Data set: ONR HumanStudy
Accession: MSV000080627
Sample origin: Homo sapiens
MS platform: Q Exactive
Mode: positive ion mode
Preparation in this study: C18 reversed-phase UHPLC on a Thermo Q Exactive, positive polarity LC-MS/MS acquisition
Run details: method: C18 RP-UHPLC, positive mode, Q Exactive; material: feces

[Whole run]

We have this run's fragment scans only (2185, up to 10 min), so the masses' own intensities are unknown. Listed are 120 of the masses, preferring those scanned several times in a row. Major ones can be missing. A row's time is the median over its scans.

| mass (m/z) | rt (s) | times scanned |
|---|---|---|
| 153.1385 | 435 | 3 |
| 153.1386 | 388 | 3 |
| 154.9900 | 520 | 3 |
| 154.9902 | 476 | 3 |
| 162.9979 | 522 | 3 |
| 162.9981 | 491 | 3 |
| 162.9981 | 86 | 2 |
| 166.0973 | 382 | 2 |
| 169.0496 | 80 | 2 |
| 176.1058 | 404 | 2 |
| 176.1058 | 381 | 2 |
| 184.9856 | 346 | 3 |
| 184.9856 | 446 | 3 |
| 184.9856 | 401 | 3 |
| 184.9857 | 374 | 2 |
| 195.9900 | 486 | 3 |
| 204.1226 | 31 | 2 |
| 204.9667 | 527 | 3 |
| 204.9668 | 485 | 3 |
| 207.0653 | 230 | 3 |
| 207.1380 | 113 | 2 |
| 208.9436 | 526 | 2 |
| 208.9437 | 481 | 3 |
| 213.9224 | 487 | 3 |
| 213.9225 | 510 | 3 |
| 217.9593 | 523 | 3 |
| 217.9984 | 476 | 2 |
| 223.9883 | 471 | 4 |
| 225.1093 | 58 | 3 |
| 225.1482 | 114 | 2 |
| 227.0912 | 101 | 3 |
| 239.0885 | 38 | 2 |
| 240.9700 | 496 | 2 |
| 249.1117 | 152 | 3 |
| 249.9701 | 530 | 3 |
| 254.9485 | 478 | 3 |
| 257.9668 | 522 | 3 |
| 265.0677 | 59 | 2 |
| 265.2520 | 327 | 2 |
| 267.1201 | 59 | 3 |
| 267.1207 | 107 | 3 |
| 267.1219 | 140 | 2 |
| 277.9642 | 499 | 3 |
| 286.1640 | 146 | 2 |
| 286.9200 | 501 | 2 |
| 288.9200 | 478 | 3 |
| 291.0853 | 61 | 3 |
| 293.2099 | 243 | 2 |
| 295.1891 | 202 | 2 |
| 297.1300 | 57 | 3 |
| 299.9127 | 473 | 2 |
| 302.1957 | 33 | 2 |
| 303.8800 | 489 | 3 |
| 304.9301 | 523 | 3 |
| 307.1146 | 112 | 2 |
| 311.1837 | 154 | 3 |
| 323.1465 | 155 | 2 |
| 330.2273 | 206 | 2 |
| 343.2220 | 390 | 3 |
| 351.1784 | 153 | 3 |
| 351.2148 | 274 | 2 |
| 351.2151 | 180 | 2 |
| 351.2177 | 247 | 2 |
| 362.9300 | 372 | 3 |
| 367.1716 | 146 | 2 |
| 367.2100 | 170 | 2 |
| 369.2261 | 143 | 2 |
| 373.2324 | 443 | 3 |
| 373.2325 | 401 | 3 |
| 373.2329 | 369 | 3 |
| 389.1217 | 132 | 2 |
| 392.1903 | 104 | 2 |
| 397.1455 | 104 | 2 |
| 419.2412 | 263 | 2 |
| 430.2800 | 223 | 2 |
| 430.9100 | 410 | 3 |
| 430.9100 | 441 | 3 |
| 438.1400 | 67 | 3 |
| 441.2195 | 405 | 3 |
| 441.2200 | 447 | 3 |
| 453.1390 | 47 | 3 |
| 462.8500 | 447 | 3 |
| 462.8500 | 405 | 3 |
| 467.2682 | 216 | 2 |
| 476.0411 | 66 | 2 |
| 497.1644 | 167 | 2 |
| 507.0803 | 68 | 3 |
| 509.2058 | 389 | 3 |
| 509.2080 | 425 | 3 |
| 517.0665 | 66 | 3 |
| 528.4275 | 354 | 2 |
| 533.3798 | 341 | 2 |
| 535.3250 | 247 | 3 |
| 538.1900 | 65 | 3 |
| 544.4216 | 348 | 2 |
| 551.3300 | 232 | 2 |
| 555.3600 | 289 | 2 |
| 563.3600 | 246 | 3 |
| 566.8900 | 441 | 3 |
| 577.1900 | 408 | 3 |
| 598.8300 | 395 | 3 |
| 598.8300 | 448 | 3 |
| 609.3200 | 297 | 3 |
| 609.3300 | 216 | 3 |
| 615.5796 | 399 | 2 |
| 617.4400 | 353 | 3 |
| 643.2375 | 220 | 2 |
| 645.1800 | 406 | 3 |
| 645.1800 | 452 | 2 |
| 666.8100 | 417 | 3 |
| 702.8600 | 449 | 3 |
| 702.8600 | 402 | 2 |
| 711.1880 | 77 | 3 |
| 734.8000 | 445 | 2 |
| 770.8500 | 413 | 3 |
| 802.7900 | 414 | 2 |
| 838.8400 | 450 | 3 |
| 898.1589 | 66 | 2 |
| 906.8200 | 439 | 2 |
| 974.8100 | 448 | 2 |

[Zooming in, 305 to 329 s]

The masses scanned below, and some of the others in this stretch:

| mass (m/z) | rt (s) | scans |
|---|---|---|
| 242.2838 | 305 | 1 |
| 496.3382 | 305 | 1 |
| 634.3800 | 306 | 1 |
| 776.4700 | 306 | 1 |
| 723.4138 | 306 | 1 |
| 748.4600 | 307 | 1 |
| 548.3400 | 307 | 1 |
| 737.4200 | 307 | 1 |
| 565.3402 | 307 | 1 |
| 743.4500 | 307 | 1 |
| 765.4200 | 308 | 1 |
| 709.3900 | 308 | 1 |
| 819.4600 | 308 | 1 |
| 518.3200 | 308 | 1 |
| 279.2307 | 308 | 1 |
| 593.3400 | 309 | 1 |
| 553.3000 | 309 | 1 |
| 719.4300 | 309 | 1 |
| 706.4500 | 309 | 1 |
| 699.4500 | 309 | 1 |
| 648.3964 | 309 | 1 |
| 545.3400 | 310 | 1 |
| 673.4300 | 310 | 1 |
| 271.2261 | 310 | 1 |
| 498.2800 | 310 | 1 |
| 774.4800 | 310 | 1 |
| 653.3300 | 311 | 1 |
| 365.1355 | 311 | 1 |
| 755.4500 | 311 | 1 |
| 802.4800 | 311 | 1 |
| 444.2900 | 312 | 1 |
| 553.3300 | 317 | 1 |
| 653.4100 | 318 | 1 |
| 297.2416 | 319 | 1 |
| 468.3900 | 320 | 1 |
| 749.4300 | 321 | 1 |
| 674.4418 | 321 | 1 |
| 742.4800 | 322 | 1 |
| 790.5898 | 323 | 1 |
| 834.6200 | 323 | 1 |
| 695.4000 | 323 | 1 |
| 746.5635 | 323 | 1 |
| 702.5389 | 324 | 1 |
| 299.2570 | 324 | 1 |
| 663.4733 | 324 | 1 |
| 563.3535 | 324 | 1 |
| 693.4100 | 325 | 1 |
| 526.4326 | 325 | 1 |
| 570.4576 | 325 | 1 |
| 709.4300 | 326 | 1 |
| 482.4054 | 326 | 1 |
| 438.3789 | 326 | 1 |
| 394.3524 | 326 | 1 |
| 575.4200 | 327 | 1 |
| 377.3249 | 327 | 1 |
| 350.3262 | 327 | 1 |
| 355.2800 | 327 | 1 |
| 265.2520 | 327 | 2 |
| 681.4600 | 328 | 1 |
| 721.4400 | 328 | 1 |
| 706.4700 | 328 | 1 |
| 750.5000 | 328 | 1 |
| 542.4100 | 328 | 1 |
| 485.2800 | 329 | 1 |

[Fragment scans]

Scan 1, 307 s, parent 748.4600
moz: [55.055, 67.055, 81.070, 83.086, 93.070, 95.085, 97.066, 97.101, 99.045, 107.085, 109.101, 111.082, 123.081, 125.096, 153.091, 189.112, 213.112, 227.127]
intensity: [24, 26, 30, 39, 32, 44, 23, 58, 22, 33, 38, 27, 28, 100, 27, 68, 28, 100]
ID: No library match. Ranked ion formulas (unconfirmed): C41H66NO11+, score 0.12. By mass alone: 111.082 C7H11O+, 109.101 C8H13+, 107.085 C8H11+, 97.101 C7H13+, 95.085 C7H11+, 93.070 C7H9+, 83.086 C6H11+, 81.070 C6H9+, 67.055 C5H7+, 55.055 C4H7+.

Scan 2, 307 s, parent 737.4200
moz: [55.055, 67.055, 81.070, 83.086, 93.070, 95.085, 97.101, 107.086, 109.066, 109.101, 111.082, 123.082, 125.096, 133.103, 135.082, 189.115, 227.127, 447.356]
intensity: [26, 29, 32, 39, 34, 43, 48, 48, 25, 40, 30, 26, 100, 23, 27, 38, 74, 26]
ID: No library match. Formula: undetermined. By mass alone: 111.082 C7H11O+, 109.101 C8H13+, 109.066 C7H9O+, 107.086 C8H11+, 97.101 C7H13+, 95.085 C7H11+, 93.070 C7H9+, 83.086 C6H11+, 81.070 C6H9+, 67.055 C5H7+, 55.055 C4H7+.

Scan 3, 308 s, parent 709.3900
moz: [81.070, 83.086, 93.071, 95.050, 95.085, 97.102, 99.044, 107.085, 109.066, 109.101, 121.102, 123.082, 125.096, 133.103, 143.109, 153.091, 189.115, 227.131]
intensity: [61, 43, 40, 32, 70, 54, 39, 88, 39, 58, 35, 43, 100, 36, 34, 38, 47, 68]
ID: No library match. Formula: undetermined. By mass alone: 121.102 C9H13+, 109.101 C8H13+, 109.066 C7H9O+, 107.085 C8H11+, 97.102 C7H13+, 95.085 C7H11+, 93.071 C7H9+, 83.086 C6H11+, 81.070 C6H9+.

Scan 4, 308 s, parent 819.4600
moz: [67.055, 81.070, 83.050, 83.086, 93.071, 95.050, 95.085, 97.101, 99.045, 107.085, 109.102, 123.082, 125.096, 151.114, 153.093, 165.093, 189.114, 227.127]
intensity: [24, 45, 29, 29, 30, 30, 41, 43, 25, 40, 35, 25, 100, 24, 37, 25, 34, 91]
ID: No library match. Formula: undetermined. By mass alone: 109.102 C8H13+, 107.085 C8H11+, 99.045 C5H7O2+, 97.101 C7H13+, 95.085 C7H11+, 95.050 C6H7O+, 93.071 C7H9+, 83.086 C6H11+, 81.070 C6H9+, 67.055 C5H7+.

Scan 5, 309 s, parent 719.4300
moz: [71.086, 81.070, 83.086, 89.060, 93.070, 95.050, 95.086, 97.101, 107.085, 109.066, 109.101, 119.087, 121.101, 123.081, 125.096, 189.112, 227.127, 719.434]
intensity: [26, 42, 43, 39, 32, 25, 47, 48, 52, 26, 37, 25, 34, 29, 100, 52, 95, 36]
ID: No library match. Formula: undetermined. By mass alone: 121.101 C9H13+, 109.101 C8H13+, 109.066 C7H9O+, 107.085 C8H11+, 97.101 C7H13+, 95.086 C7H11+, 95.050 C6H7O+, 93.070 C7H9+, 89.060 C4H9O2+, 83.086 C6H11+, 81.070 C6H9+, 71.086 C5H11+. Commonly read as 89.060 (polyethylene glycol unit), though other structures fit.

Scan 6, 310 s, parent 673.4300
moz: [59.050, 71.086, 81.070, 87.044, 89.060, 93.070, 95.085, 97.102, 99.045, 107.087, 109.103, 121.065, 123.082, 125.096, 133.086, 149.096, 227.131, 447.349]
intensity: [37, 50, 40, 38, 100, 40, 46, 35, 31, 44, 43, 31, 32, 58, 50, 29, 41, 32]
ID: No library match. Ranked ion formulas (unconfirmed): C39H61O9+, score 0.36. By mass alone: 109.103 C8H13+, 107.087 C8H11+, 99.045 C5H7O2+, 97.102 C7H13+, 95.085 C7H11+, 93.070 C7H9+, 89.060 C4H9O2+, 87.044 C4H7O2+, 81.070 C6H9+, 71.086 C5H11+, 59.050 C3H7O+. Commonly read as 89.060 (polyethylene glycol unit), though other structures fit.

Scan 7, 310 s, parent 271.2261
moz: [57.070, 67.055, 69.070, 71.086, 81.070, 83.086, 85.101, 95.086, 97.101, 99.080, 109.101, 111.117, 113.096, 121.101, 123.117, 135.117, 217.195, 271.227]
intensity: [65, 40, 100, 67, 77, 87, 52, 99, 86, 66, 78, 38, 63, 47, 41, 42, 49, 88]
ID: Composition C16H31O3+; not identified further. Confidence 1.00.
Peak formulas, by exact mass:
271.227 C16H31O3+ precursor
217.195 C16H25+ loss of 3 H2O
135.117 C10H15+
123.117 C9H15+
121.101 C9H13+
113.096 C7H13O+
111.117 C8H15+
109.101 C8H13+
99.080 C6H11O+
97.101 C7H13+
95.086 C7H11+
85.101 C6H13+
83.086 C6H11+
81.070 C6H9+
71.086 C5H11+
69.070 C5H9+
67.055 C5H7+
57.070 C4H9+

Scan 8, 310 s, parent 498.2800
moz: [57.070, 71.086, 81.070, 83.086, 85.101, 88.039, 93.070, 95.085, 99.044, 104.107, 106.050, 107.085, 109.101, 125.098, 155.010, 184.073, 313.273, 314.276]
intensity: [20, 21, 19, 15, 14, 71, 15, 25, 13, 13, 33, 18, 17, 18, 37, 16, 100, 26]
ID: Tentatively the lipid LPS 16:0 (C22H44NO9P, [M+H]+). A better scan would help confirm this. Confidence 0.66.
Peak formulas, by exact mass:
313.273 C19H37O3+
184.073 C5H15NO4P+
155.010 C3H8O5P+
109.101 C8H13+
107.085 C8H11+
106.050 C3H8NO3+
104.107 C5H14NO+
99.044 C5H7O2+
95.085 C7H11+
93.070 C7H9+
88.039 C3H6NO2+
85.101 C6H13+
83.086 C6H11+
81.070 C6H9+
71.086 C5H11+
57.070 C4H9+

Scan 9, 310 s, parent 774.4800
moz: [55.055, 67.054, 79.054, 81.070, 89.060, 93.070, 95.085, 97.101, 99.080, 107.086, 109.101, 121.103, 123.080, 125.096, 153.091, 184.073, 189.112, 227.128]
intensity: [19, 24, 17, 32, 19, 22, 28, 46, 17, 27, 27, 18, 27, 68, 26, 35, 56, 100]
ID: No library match. Formula: undetermined. By mass alone: 109.101 C8H13+, 107.086 C8H11+, 97.101 C7H13+, 95.085 C7H11+, 93.070 C7H9+, 89.060 C4H9O2+, 81.070 C6H9+, 79.054 C6H7+, 67.054 C5H7+, 55.055 C4H7+. Commonly read as 89.060 (polyethylene glycol unit), though other structures fit.

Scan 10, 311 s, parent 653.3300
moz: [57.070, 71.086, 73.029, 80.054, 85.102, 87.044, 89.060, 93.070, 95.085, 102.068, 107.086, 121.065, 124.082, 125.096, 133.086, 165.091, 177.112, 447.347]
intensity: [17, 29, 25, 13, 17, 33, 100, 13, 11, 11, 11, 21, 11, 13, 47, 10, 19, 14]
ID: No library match. Ranked ion formulas (unconfirmed): C37H49O10+, score 0.19. By mass alone: 107.086 C8H11+, 95.085 C7H11+, 93.070 C7H9+, 89.060 C4H9O2+, 87.044 C4H7O2+, 85.102 C6H13+, 73.029 C3H5O2+, 71.086 C5H11+, 57.070 C4H9+. Commonly read as 89.060 (polyethylene glycol unit), though other structures fit.

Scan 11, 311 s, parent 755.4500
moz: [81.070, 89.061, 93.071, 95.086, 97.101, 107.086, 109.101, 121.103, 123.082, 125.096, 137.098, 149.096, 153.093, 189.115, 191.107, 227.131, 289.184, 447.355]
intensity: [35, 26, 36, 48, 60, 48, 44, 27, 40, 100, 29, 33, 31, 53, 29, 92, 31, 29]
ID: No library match. Formula: undetermined. By mass alone: 121.103 C9H13+, 109.101 C8H13+, 107.086 C8H11+, 97.101 C7H13+, 95.086 C7H11+, 93.071 C7H9+, 89.061 C4H9O2+, 81.070 C6H9+. Commonly read as 89.061 (polyethylene glycol unit), though other structures fit.

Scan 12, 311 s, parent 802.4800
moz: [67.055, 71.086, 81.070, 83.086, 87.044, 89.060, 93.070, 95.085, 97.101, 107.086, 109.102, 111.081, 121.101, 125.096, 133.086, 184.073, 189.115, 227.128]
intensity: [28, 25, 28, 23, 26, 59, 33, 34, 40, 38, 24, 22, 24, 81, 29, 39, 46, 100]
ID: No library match. Formula: undetermined. By mass alone: 121.101 C9H13+, 111.081 C7H11O+, 109.102 C8H13+, 107.086 C8H11+, 97.101 C7H13+, 95.085 C7H11+, 93.070 C7H9+, 89.060 C4H9O2+, 87.044 C4H7O2+, 83.086 C6H11+, 81.070 C6H9+, 71.086 C5H11+, 67.055 C5H7+. Commonly read as 89.060 (polyethylene glycol unit), though other structures fit.

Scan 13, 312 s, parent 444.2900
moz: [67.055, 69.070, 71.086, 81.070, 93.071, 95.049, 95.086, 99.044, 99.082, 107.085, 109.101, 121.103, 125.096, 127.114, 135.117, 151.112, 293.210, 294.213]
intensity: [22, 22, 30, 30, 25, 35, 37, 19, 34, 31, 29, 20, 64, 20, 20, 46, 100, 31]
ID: Likely formula C23H38O7 ([M+NH4]+, ion C23H42NO7+). Confidence 0.95.
Peak formulas, by exact mass:
293.210 C18H29O3+
151.112 C10H15O+
135.117 C10H15+
109.101 C8H13+
107.085 C8H11+
99.082 C6H11O+
99.044 C5H7O2+
95.086 C7H11+
95.049 C6H7O+
93.071 C7H9+
81.070 C6H9+
71.086 C5H11+
69.070 C5H9+
67.055 C5H7+

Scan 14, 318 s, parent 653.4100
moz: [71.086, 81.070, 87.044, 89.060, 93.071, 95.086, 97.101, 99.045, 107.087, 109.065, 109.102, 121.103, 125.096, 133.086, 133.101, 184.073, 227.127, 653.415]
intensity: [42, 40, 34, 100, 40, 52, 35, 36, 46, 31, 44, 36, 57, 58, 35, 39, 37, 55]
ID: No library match. Ranked ion formulas (unconfirmed): C32H61O13+, score 0.31. By mass alone: 133.101 C10H13+, 109.102 C8H13+, 107.087 C8H11+, 99.045 C5H7O2+, 97.101 C7H13+, 95.086 C7H11+, 93.071 C7H9+, 89.060 C4H9O2+, 87.044 C4H7O2+, 81.070 C6H9+, 71.086 C5H11+. Commonly read as 89.060 (polyethylene glycol unit), though other structures fit.

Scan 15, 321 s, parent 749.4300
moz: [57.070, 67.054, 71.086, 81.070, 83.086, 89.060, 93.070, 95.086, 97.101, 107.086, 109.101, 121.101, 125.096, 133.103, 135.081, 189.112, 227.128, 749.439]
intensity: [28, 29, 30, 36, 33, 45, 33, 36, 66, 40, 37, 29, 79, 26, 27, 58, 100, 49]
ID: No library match. Ranked ion formulas (unconfirmed): C37H65O15+, score 0.24. By mass alone: 121.101 C9H13+, 109.101 C8H13+, 107.086 C8H11+, 97.101 C7H13+, 95.086 C7H11+, 93.070 C7H9+, 89.060 C4H9O2+, 83.086 C6H11+, 81.070 C6H9+, 71.086 C5H11+, 67.054 C5H7+, 57.070 C4H9+. Commonly read as 89.060 (polyethylene glycol unit), though other structures fit.

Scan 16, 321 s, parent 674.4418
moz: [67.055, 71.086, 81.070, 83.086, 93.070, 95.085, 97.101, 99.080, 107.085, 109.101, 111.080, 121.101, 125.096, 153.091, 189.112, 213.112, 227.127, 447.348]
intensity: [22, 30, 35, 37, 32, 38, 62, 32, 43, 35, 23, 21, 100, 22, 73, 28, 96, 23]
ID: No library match. Formula: undetermined. By mass alone: 121.101 C9H13+, 109.101 C8H13+, 107.085 C8H11+, 97.101 C7H13+, 95.085 C7H11+, 93.070 C7H9+, 83.086 C6H11+, 81.070 C6H9+, 71.086 C5H11+, 67.055 C5H7+.

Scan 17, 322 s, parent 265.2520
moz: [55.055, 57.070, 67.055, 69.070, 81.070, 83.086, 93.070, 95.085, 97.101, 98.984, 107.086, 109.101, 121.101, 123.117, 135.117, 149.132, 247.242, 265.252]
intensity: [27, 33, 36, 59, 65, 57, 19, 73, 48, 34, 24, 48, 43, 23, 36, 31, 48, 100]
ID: Composition C18H33O+; not identified further. Confidence 1.00.
Peak formulas, by exact mass:
265.252 C18H33O+ precursor
247.242 C18H31+ loss of H2O
149.132 C11H17+
135.117 C10H15+
123.117 C9H15+
121.101 C9H13+
109.101 C8H13+
107.086 C8H11+
97.101 C7H13+
95.085 C7H11+
93.070 C7H9+
83.086 C6H11+
81.070 C6H9+
69.070 C5H9+
67.055 C5H7+
57.070 C4H9+
55.055 C4H7+

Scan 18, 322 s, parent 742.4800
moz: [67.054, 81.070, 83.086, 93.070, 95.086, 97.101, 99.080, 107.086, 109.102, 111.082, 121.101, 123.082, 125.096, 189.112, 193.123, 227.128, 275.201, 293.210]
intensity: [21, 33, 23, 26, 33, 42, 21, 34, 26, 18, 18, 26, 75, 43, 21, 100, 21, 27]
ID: Tentative composition C38H74KNO8P+. This ion alone may not settle the call. Confidence 0.52.
Peak formulas, by exact mass:
293.210 C18H29O3+
275.201 C18H27O2+
227.128 C12H19O4+
193.123 C12H17O2+
189.112 C9H17O4+
121.101 C9H13+
111.082 C7H11O+
109.102 C8H13+
107.086 C8H11+
99.080 C6H11O+
97.101 C7H13+
95.086 C7H11+
93.070 C7H9+
83.086 C6H11+
81.070 C6H9+
67.054 C5H7+

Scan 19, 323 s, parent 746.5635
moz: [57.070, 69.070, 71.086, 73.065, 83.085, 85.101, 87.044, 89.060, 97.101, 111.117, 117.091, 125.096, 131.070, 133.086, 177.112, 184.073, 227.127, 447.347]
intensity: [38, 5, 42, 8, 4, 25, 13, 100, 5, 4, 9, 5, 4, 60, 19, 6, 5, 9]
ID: Likely formula C37H76O13 ([M+NH4]+, ion C37H80NO13+). Confidence 0.97.
Peak formulas, by exact mass:
227.127 C12H19O4+
177.112 C8H17O4+
133.086 C6H13O3+
131.070 C6H11O3+
117.091 C6H13O2+
111.117 C8H15+
97.101 C7H13+
89.060 C4H9O2+
87.044 C4H7O2+
85.101 C6H13+
83.085 C6H11+
73.065 C4H9O+
71.086 C5H11+
69.070 C5H9+
57.070 C4H9+

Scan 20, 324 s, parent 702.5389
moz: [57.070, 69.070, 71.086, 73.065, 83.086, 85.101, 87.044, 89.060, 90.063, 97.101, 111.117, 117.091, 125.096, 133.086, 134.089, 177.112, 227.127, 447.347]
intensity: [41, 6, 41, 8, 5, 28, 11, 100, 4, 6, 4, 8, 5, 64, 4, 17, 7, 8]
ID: Likely formula C35H72O12 ([M+NH4]+, ion C35H76NO12+). Confidence 0.95.
Peak formulas, by exact mass:
227.127 C12H19O4+
177.112 C8H17O4+
133.086 C6H13O3+
117.091 C6H13O2+
111.117 C8H15+
97.101 C7H13+
89.060 C4H9O2+
87.044 C4H7O2+
85.101 C6H13+
83.086 C6H11+
73.065 C4H9O+
71.086 C5H11+
69.070 C5H9+
57.070 C4H9+

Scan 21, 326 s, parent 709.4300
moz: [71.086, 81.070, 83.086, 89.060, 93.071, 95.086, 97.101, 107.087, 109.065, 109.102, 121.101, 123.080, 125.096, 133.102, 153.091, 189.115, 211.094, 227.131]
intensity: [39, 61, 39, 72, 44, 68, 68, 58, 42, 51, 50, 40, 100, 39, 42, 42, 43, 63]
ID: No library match. Formula: undetermined. By mass alone: 133.102 C10H13+, 121.101 C9H13+, 109.102 C8H13+, 107.087 C8H11+, 97.101 C7H13+, 95.086 C7H11+, 93.071 C7H9+, 89.060 C4H9O2+, 83.086 C6H11+, 81.070 C6H9+, 71.086 C5H11+. Commonly read as 89.060 (polyethylene glycol unit), though other structures fit.

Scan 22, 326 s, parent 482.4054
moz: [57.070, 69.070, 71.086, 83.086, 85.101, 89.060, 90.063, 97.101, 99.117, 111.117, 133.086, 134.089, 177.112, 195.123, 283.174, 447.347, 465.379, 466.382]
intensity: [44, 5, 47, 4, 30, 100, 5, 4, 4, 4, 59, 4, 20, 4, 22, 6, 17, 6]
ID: Likely formula C25H52O7 ([M+NH4]+, ion C25H56NO7+). Confidence 1.00. Class: Organooxygen compounds.
Peak formulas, by exact mass:
465.379 C25H53O7+ loss of NH3
283.174 C12H27O7+
99.117 C7H15+
85.101 C6H13+
71.086 C5H11+
69.070 C5H9+
57.070 C4H9+

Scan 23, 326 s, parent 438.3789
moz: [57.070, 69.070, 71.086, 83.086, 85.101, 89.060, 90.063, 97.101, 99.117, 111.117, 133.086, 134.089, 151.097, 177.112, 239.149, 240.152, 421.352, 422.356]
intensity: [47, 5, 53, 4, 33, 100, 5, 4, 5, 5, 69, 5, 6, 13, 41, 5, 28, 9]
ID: Likely formula C23H48O6 ([M+NH4]+, ion C23H52NO6+). Confidence 0.98. Class: Organooxygen compounds.
Peak formulas, by exact mass:
421.352 C23H49O6+ loss of NH3
239.149 C10H23O6+
151.097 C6H15O4+
111.117 C8H15+
99.117 C7H15+
85.101 C6H13+
71.086 C5H11+
69.070 C5H9+
57.070 C4H9+

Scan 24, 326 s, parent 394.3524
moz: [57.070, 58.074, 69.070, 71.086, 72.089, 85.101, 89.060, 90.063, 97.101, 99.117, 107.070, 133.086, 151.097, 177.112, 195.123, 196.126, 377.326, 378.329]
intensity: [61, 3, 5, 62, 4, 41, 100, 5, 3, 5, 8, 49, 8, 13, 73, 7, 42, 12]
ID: Likely formula C21H44O5 ([M+NH4]+, ion C21H48NO5+). Confidence 0.99.
Peak formulas, by exact mass:
377.326 C21H45O5+ loss of NH3
195.123 C8H19O5+
151.097 C6H15O4+
107.070 C4H11O3+
99.117 C7H15+
85.101 C6H13+
71.086 C5H11+
69.070 C5H9+
57.070 C4H9+

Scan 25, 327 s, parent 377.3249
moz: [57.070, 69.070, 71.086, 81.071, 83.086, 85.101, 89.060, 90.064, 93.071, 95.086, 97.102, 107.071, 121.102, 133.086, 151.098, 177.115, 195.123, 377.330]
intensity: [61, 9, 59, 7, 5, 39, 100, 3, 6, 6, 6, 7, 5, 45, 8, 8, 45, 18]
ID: Elutes with scan 24, and together they fit one molecule, C21H44O5, as [M+NH4]+ there and [M+H]+ here. That would make the ion C21H45O5+.
Peak formulas, by exact mass:
377.330 C21H45O5+ precursor
195.123 C8H19O5+
121.102 C9H13+
107.071 C4H11O3+
97.102 C7H13+
95.086 C7H11+
93.071 C7H9+
85.101 C6H13+
83.086 C6H11+
81.071 C6H9+
71.086 C5H11+
69.070 C5H9+
57.070 C4H9+

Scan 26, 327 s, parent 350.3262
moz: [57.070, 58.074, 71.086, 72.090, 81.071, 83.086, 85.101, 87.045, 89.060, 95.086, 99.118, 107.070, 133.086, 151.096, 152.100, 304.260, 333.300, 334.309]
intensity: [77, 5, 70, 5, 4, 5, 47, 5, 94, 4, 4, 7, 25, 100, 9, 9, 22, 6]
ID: [M+NH4]+ of C19H40O4; a weak lead is 2-[2-(2-tridecoxyethoxy)ethoxy]ethanol, CCCCCCCCCCCCCOCCOCCOCCO or something close to it. Confidence 0.58.
Peak formulas, by exact mass:
333.300 C19H41O4+ loss of NH3
151.096 C6H15O4+
107.070 C4H11O3+
99.118 C7H15+
95.086 C7H11+
87.045 C4H7O2+
85.101 C6H13+
83.086 C6H11+
81.071 C6H9+
71.086 C5H11+
57.070 C4H9+

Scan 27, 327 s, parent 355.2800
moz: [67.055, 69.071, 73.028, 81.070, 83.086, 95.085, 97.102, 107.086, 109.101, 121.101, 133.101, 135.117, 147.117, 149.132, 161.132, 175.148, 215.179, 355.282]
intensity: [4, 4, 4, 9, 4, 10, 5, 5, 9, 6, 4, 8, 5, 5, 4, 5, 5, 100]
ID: Comes out with scan 26, and the two masses fit one molecule, C19H40O4, as [M+NH4]+ there and [M+Na]+ here. [M+Na]+ of C19H40O4; a weak lead is 2-[2-(2-tridecoxyethoxy)ethoxy]ethanol, CCCCCCCCCCCCCOCCOCCOCCO or something close to it. Confidence 0.52. Class: Organooxygen compounds. This ion alone may not settle the call.
Peak formulas, by exact mass:
355.282 C19H40NaO4+ precursor
175.148 C13H19+
161.132 C12H17+
149.132 C11H17+
147.117 C11H15+
135.117 C10H15+
133.101 C10H13+
121.101 C9H13+
109.101 C8H13+
107.086 C8H11+
97.102 C7H13+
95.085 C7H11+
83.086 C6H11+
81.070 C6H9+
73.028 C3H5O2+
69.071 C5H9+
67.055 C5H7+

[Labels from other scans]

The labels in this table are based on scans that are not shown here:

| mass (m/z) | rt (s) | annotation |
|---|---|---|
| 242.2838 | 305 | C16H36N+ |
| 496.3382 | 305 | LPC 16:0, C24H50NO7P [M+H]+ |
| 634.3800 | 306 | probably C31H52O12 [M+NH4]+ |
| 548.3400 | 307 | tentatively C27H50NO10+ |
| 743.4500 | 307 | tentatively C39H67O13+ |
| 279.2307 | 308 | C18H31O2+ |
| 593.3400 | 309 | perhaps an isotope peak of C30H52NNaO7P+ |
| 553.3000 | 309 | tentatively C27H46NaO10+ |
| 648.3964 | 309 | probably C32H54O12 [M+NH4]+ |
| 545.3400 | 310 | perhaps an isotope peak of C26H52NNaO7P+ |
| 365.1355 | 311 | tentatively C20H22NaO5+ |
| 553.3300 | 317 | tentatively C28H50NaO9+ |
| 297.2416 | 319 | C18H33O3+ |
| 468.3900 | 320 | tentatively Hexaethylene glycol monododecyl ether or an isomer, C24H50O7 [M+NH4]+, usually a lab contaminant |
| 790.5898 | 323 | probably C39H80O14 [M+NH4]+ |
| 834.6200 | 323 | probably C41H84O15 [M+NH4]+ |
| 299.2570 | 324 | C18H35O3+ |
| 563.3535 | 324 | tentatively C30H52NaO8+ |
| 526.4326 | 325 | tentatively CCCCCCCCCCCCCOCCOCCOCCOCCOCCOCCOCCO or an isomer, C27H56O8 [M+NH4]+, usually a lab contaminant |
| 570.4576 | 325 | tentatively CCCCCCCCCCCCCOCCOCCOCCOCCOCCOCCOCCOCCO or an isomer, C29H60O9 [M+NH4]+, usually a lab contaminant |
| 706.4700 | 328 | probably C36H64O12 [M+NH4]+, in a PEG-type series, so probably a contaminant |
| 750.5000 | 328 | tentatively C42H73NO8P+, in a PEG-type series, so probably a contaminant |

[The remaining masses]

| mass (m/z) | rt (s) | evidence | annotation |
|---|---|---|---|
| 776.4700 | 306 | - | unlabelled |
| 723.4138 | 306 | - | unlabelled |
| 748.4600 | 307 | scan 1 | unlabelled |
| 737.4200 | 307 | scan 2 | unlabelled |
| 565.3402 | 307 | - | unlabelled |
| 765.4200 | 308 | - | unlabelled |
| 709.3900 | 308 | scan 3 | unlabelled |
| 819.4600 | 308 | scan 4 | unlabelled |
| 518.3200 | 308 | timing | probably [M+Na]+ of the molecule that gives 496.3382 (LPC 16:0) |
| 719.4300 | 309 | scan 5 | unlabelled |
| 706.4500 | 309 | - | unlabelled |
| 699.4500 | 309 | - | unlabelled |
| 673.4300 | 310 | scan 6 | unlabelled |
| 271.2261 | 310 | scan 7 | C16H31O3+ |
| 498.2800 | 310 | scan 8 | tentatively LPS 16:0, C22H44NO9P [M+H]+ |
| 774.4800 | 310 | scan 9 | unlabelled |
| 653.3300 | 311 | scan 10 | unlabelled |
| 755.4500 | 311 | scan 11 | unlabelled |
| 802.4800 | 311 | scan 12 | unlabelled |
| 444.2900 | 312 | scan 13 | probably C23H38O7 [M+NH4]+ |
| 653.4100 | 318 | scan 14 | unlabelled |
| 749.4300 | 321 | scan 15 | unlabelled |
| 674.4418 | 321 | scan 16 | unlabelled |
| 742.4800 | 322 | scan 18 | tentatively C38H74KNO8P+ |
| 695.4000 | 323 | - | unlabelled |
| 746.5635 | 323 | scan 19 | probably C37H76O13 [M+NH4]+ |
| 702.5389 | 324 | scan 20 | probably C35H72O12 [M+NH4]+ |
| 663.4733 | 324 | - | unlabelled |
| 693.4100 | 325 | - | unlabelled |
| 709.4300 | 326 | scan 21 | unlabelled |
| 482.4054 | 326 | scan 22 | probably C25H52O7 [M+NH4]+, in a PEG-type series, so probably a contaminant |
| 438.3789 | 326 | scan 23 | probably C23H48O6 [M+NH4]+, in a PEG-type series, so probably a contaminant |
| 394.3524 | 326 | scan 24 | probably C21H44O5 [M+NH4]+, in a PEG-type series, so probably a contaminant |
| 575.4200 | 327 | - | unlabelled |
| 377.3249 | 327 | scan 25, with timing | probably [M+H]+ of the molecule that gives 394.3524 (C21H44O5), in a PEG-type series, so probably a contaminant |
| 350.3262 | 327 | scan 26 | tentatively 2-[2-(2-tridecoxyethoxy)ethoxy]ethanol or an isomer, C19H40O4 [M+NH4]+, usually a lab contaminant |
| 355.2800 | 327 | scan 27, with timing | probably [M+Na]+ of the molecule that gives 350.3262 (tentatively 2-[2-(2-tridecoxyethoxy)ethoxy]ethanol or an isomer), usually a lab contaminant |
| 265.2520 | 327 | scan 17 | C18H33O+ |
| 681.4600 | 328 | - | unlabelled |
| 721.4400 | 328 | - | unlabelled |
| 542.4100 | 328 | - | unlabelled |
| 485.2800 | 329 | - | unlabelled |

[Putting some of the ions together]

- At 305 s, 2 masses probably come from one molecule, LPC 16:0 (C24H50NO7P): 496.3382 [M+H]+ and 518.3200 [M+Na]+.
- At 326 s, 2 masses probably come from one molecule, C21H44O5, in a PEG-type series, so probably a contaminant: 394.3524 [M+NH4]+ and 377.3249 [M+H]+.
- At 327 s, 2 masses probably come from one molecule, tentatively 2-[2-(2-tridecoxyethoxy)ethoxy]ethanol or an isomer (C19H40O4), usually a lab contaminant: 350.3262 [M+NH4]+ and 355.2800 [M+Na]+.